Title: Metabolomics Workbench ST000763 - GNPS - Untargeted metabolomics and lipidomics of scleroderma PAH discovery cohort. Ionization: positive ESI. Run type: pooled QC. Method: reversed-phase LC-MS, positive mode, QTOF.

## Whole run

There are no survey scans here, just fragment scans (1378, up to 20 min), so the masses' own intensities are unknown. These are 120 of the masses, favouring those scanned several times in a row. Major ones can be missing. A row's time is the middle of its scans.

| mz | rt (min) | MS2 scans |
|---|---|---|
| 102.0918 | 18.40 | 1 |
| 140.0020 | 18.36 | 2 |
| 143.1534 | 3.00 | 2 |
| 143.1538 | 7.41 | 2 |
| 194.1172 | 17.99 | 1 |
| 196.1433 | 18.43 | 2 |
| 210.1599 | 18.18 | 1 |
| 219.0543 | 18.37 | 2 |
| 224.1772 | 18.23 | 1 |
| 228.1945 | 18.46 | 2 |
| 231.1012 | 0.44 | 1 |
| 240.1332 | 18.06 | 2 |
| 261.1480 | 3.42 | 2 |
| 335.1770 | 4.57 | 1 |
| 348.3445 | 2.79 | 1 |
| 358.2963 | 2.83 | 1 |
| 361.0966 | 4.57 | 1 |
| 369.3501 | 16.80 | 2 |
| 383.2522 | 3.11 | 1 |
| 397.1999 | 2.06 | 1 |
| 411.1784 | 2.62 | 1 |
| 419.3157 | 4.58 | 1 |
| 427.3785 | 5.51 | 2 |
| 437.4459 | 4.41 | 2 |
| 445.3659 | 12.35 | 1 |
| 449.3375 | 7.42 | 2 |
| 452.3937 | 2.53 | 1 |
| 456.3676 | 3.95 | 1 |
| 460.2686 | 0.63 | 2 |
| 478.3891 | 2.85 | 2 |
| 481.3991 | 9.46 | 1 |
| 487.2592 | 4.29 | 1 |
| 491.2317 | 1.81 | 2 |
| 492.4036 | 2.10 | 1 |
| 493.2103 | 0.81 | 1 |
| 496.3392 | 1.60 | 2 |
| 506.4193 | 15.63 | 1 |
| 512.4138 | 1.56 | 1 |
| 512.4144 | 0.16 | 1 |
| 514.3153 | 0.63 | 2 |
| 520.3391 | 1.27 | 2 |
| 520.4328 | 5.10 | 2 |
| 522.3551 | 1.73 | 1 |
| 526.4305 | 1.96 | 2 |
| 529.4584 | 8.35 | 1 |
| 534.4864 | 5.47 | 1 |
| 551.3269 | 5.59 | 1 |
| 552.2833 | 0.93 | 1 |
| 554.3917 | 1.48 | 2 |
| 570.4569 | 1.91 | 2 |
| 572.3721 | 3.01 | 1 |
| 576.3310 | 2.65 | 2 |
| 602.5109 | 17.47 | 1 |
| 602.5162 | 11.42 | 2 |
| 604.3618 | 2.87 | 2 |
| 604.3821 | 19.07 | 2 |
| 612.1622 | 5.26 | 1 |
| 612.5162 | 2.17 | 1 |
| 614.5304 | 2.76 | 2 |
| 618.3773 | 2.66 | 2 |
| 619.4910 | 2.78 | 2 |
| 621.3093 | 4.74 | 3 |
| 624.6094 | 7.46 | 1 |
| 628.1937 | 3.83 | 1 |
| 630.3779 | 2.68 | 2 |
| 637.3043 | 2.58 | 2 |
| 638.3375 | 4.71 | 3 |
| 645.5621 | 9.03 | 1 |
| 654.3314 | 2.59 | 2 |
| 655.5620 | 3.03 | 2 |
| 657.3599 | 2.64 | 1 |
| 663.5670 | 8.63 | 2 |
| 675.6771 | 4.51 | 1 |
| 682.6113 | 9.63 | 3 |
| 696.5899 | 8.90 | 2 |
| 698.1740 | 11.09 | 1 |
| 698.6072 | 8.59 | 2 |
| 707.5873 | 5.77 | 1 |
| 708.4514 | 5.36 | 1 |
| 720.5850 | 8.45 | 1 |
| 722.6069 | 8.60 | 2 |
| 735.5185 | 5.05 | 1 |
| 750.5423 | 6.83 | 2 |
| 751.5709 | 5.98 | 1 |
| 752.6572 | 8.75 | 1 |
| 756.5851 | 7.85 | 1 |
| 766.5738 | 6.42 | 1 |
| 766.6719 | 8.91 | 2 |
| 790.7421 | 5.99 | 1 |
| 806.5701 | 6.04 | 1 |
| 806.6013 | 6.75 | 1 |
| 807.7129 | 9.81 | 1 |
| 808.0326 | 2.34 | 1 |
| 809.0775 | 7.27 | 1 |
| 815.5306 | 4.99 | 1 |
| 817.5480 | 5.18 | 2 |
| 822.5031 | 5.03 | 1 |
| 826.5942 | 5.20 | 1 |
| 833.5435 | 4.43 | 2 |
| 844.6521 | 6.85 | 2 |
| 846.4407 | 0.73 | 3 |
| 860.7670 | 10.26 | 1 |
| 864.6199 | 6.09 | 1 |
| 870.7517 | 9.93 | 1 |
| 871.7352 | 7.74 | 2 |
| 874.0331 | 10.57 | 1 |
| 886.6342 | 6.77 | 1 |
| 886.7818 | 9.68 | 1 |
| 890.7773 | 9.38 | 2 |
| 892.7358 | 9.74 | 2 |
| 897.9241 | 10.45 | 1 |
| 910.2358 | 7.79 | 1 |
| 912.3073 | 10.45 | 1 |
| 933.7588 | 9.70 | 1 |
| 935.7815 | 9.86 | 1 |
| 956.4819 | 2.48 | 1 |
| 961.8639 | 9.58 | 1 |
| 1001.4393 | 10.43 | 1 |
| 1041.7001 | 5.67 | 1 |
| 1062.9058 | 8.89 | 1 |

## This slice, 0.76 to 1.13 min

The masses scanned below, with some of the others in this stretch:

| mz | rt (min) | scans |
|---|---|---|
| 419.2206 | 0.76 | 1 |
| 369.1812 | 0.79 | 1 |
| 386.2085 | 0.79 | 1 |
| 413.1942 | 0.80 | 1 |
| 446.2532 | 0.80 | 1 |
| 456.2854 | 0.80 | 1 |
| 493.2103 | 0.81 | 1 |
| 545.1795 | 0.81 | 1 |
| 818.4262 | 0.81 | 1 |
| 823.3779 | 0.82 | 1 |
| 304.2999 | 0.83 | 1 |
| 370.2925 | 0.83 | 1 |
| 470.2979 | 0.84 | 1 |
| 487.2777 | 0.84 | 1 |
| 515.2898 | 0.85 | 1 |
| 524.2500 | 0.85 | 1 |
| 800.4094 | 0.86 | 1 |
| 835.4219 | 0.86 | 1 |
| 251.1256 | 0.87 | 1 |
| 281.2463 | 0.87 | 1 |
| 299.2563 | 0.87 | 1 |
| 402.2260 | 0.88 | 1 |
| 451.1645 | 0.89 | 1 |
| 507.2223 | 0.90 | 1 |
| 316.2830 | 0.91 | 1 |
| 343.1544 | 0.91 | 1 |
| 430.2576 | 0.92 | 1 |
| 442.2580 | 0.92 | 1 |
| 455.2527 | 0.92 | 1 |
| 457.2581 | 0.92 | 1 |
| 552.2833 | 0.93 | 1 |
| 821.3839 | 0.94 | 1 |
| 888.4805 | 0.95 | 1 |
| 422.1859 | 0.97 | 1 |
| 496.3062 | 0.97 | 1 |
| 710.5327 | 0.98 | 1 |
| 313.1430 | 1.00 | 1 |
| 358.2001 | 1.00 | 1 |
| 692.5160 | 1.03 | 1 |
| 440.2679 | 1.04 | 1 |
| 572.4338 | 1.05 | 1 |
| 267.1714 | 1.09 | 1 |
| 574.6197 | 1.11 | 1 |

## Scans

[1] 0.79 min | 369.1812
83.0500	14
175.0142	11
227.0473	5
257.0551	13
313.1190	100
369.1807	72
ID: Best ion formula, uncertain: C21H25N2O4+.
Annotated peaks: 369.1807 = C21H25N2O4+ precursor; 313.1190 = C17H17N2O4+ loss of C4H8; 257.0551 = C13H9N2O4+; 83.0500 = C5H7O+

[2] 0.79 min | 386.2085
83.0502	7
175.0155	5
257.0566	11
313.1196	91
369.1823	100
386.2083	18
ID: Best ion formula, uncertain: C19H33NO5P+.
Annotated peaks: 386.2083 = C19H33NO5P+ precursor; 369.1823 = C19H30O5P+ loss of NH3; 313.1196 = C15H22O5P+ loss of C4H11N; 257.0566 = C11H14O5P+; 175.0155 = C6H8O4P+

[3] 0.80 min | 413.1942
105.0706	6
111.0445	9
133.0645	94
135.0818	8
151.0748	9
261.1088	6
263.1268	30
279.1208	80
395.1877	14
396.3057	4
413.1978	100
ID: Ion C24H29O6+, likely [M+H]+ of C24H28O6; structure open.
Annotated peaks: 413.1978 = C24H29O6+ precursor; 395.1877 = C24H27O5+ loss of H2O; 263.1268 = C15H19O4+; 151.0748 = C9H11O2+; 133.0645 = C9H9O+; 111.0445 = C6H7O2+; 105.0706 = C8H9+

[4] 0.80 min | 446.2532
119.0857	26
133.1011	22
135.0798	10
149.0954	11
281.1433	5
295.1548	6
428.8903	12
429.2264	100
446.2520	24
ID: Best ion formula, uncertain: C25H36NO6+. Another ion of the same compound would help confirm this.
Annotated peaks: 446.2520 = C25H36NO6+ precursor; 429.2264 = C25H33O6+ loss of NH3; 295.1548 = C16H23O5+; 149.0954 = C10H13O+; 135.0798 = C9H11O+; 133.1011 = C10H13+; 119.0857 = C9H11+

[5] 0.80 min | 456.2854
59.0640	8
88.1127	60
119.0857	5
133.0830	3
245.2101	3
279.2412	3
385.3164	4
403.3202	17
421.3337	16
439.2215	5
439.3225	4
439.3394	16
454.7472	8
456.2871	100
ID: By mass alone: 119.0857 C9H11+, 88.1127 C5H14N+. No formula scored well. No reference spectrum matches.

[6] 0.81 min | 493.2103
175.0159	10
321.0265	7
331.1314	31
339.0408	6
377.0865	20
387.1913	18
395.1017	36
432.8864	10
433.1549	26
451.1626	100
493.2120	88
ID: Best ion formula, uncertain: C22H39O8P2+. Another ion of the same compound would help confirm this.
Annotated peaks: 493.2120 = C22H39O8P2+ precursor; 451.1626 = C19H33O8P2+ loss of C3H6; 433.1549 = C19H31O7P2+ loss of C3H8O; 395.1017 = C15H25O8P2+ loss of C7H14; 339.0408 = C11H17O8P2+; 175.0159 = C6H8O4P+

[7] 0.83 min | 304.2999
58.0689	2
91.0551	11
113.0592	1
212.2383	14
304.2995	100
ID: Benzododecinium, CCCCCCCCCCCC[N+](C)(C)Cc1ccccc1 or a close isomer (C21H38N, [M]+). Class: Benzene and substituted derivatives.
Annotated peaks: 304.2995 = C21H38N+ precursor; 212.2383 = C14H30N+ loss of C7H8; 91.0551 = C7H7+

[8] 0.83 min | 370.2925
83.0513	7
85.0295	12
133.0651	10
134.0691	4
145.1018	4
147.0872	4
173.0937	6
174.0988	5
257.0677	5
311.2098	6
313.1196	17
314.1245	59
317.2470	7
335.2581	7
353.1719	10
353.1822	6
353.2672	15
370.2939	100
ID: Best ion formula, uncertain: C21H40NO4+. This scan alone may not settle the call.

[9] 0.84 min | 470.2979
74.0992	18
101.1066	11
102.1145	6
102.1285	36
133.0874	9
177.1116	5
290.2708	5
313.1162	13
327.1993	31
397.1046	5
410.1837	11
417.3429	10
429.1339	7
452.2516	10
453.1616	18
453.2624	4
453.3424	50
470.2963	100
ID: By mass alone: 102.1285 C6H16N+, 101.1066 C5H13N2+. No formula scored well. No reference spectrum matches.

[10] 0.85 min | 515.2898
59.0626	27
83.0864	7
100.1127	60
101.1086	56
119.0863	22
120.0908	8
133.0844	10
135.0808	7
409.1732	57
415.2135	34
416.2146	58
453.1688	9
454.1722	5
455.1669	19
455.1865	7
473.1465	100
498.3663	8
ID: By mass alone: 135.0808 C9H11O+, 119.0863 C9H11+, 100.1127 C6H14N+, 83.0864 C6H11+. No formula scored well. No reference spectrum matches.

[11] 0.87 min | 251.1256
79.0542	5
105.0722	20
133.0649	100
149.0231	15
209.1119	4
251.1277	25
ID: Best ion formula, uncertain: C12H20NaO4+. The call may need more than this one scan.
Annotated peaks: 251.1277 = C12H20NaO4+ precursor; 133.0649 = C9H9O+; 79.0542 = C6H7+

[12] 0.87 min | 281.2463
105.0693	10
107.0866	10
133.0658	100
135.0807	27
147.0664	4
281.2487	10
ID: Composition C18H33O2+; not identified further. This scan alone may not settle the call.

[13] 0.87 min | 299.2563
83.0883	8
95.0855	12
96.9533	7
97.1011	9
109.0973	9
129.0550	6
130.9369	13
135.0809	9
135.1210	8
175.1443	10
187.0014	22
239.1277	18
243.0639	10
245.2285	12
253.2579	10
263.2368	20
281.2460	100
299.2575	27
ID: Ion C18H35O3+, likely [M+H]+ of C18H34O3; structure open. This scan alone may not settle the call.
Annotated peaks: 299.2575 = C18H35O3+ precursor; 281.2460 = C18H33O2+ loss of H2O; 263.2368 = C18H31O+ loss of 2 H2O; 135.0809 = C9H11O+; 129.0550 = C6H9O3+; 97.1011 = C7H13+; 95.0855 = C7H11+
Structure candidates for C18H34O3 [M+H]+, most likely first: 10-Oxooctadecanoic acid, CCCCCCCCC(=O)CCCCCCCCC(=O)O, p=0.12; 12-Oxooctadecanoic acid, CCCCCCC(=O)CCCCCCCCCCC(=O)O, p=0.06; 4-Oxooctadecanoic acid, CCCCCCCCCCCCCCC(=O)CCC(=O)O, p=0.03; other, p=0.79

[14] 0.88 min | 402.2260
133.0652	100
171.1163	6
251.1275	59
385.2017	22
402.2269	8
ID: Best ion formula, uncertain: C23H32NO5+.
Annotated peaks: 402.2269 = C23H32NO5+ precursor; 385.2017 = C23H29O5+ loss of NH3; 251.1275 = C14H19O4+; 171.1163 = C13H15+; 133.0652 = C9H9O+

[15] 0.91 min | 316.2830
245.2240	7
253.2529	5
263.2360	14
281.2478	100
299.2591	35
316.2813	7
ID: Appears at about the same time as scan 13, and together they fit one molecule, C18H34O3, as [M+H]+ there and [M+NH4]+ here. That would make the ion C18H38NO3+.
Annotated peaks: 316.2813 = C18H38NO3+ precursor; 299.2591 = C18H35O3+ loss of NH3; 281.2478 = C18H33O2+ loss of H2O + NH3; 263.2360 = C18H31O+ loss of 2 H2O + NH3; 253.2529 = C17H33O+ loss of CH5NO2
Structure candidates for C18H34O3 [M+NH4]+, most likely first: 10-Oxooctadecanoic acid, CCCCCCCCC(=O)CCCCCCCCC(=O)O, p=0.19; FA 18:1+1O, CCCCCCCCC1OC1CCCCCCCC(=O)O, p=0.13; 9-Oxooctadecanoic acid, CCCCCCCCCC(=O)CCCCCCCC(=O)O, p=0.10; 8-oxo-octadecanoic acid, CCCCCCCCCCC(=O)CCCCCCC(=O)O, p=0.03; 12-Oxooctadecanoic acid, CCCCCCC(=O)CCCCCCCCCCC(=O)O, p=0.03; other, p=0.52

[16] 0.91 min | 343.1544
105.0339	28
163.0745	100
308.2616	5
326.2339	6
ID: [M+H]+ of C20H22O5; best candidate, uncertain: Di(propylene glycol) dibenzoate, CC(COCC(C)OC(=O)c1ccccc1)OC(=O)c1ccccc1. Class: Benzene and substituted derivatives.
Annotated peaks: 163.0745 = C10H11O2+; 105.0339 = C7H5O+
Structure candidates for C20H22O5 [M+H]+, most likely first: Di(propylene glycol) dibenzoate, CC(COCC(C)OC(=O)c1ccccc1)OC(=O)c1ccccc1, p=0.68; 2-(2-benzoyloxypropoxy)propyl benzoate, CC(COC(=O)c1ccccc1)OCC(C)OC(=O)c1ccccc1, p=0.09; 3-(3-benzoyloxypropoxy)propyl benzoate, O=C(OCCCOCCCOC(=O)c1ccccc1)c1ccccc1, p=0.08; 2-(1-benzoyloxypropan-2-yloxy)propyl benzoate, CC(COC(=O)c1ccccc1)OC(C)COC(=O)c1ccccc1, p=0.08; other, p=0.07

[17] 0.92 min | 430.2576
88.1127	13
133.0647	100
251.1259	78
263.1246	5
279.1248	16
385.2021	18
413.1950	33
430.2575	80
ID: Neutral losses: C2H7N to 385.2021. By mass alone: 88.1127 C5H14N+. No formula scored well. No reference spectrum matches.

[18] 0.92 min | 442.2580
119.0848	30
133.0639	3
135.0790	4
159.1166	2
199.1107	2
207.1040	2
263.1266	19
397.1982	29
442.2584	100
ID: Best ion formula, uncertain: C26H36NO5+.
Annotated peaks: 442.2584 = C26H36NO5+ precursor; 263.1266 = C15H19O4+; 199.1107 = C14H15O+; 159.1166 = C12H15+; 133.0639 = C9H9O+; 119.0848 = C9H11+

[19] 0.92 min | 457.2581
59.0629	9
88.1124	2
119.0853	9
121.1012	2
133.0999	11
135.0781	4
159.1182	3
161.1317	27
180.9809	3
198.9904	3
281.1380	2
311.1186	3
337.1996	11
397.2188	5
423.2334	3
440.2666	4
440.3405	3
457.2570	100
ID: By mass alone: 161.1317 C12H17+, 121.1012 C9H13+, 119.0853 C9H11+, 88.1124 C5H14N+. No formula scored well. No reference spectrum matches.

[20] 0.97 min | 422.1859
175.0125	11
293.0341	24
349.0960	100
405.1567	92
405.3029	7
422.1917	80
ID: No formula scored well. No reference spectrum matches.

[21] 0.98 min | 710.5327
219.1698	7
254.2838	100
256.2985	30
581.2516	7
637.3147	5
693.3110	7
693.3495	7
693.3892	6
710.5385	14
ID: Candidate ion formulas, none certain: C44H72NO6+, score 0.12. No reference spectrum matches.

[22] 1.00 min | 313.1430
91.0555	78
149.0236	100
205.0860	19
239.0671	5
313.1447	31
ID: Benzyl butyl phthalate, CCCCOC(=O)c1ccccc1C(=O)OCc1ccccc1 or a close isomer (C19H20O4, [M+H]+). Class: Benzene and substituted derivatives.
Annotated peaks: 313.1447 = C19H21O4+ precursor; 205.0860 = C12H13O3+; 149.0236 = C8H5O3+
Structure candidates for C19H20O4 [M+H]+, most likely first: Benzyl butyl phthalate, CCCCOC(=O)c1ccccc1C(=O)OCc1ccccc1, p=0.42; other, p=0.58

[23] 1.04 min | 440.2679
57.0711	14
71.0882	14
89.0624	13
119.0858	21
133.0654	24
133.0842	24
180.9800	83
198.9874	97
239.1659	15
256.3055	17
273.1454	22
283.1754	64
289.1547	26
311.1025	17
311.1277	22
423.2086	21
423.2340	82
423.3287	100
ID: By mass alone: 119.0858 C9H11+. No formula scored well. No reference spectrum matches.

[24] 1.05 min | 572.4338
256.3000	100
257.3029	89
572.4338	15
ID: Best ion formula, uncertain: C28H62NO10+. This scan alone may not settle the call.
Annotated peaks: 572.4338 = C28H62NO10+ precursor; 256.3000 = C17H38N+

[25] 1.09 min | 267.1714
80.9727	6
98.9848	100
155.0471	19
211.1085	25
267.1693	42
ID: Best structure, with high confidence: Tributyl phosphate, CCCCOP(=O)(OCCCC)OCCCC (C12H27O4P, [M+H]+).
Annotated peaks: 267.1693 = C12H28O4P+ precursor; 211.1085 = C8H20O4P+ from *OP(=O)(OCCCC)OCCCC; 155.0471 = C4H12O4P+; 98.9848 = H4O4P+; 80.9727 = H2O3P+
Structure candidates for C12H27O4P [M+H]+, most likely first: Tributyl phosphate, CCCCOP(=O)(OCCCC)OCCCC, p=0.92; other, p=0.08

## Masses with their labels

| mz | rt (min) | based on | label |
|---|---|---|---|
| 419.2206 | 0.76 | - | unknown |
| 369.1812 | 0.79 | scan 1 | tentatively C21H25N2O4+ |
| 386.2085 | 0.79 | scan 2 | tentatively C19H33NO5P+ |
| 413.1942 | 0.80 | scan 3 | probably C24H28O6 [M+H]+ |
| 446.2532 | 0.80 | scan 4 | tentatively C25H36NO6+ |
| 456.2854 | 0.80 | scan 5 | unknown |
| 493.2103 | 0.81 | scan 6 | tentatively C22H39O8P2+ |
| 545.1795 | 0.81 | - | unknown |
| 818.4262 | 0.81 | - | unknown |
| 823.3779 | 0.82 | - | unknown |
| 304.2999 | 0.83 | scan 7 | Benzododecinium or an isomer, C21H38N [M]+, usually a lab contaminant |
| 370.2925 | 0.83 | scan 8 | tentatively C21H40NO4+ |
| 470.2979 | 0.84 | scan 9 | unknown |
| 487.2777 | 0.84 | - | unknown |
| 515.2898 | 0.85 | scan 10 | unknown |
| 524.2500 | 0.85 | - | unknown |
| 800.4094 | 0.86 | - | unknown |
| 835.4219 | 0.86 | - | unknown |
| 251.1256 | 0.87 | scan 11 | tentatively C12H20NaO4+ |
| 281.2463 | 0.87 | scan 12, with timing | probably [M+H-H2O]+ of the molecule that gives 299.2563 (C18H34O3) |
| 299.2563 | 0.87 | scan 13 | probably C18H34O3 [M+H]+ |
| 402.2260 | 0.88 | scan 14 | tentatively C23H32NO5+ |
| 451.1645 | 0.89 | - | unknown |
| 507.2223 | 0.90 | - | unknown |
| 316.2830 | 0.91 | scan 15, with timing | probably [M+NH4]+ of the molecule that gives 299.2563 (C18H34O3) |
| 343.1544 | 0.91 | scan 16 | tentatively Di(propylene glycol) dibenzoate, C20H22O5 [M+H]+, usually a lab contaminant |
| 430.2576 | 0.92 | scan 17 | unknown |
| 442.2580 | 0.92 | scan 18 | tentatively C26H36NO5+ |
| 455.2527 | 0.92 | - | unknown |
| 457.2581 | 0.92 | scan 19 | unknown |
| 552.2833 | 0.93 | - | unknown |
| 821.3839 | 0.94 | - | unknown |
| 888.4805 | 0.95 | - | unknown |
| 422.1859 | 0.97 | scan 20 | unknown |
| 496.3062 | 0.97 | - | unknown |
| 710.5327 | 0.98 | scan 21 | unknown |
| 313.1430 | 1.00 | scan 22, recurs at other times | Benzyl butyl phthalate or an isomer, C19H20O4 [M+H]+, usually a lab contaminant (perhaps background, or a peak's tail) |
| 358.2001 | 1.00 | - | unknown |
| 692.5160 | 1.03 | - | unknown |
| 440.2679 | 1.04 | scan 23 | unknown |
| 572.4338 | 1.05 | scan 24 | tentatively C28H62NO10+ |
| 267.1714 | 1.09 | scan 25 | Tributyl phosphate, C12H27O4P [M+H]+, usually a lab contaminant |
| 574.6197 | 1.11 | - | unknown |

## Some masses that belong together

- At 0.87 min, 3 masses probably come from one molecule, C18H34O3: 299.2563 [M+H]+, 316.2830 [M+NH4]+ and 281.2463 [M+H-H2O]+.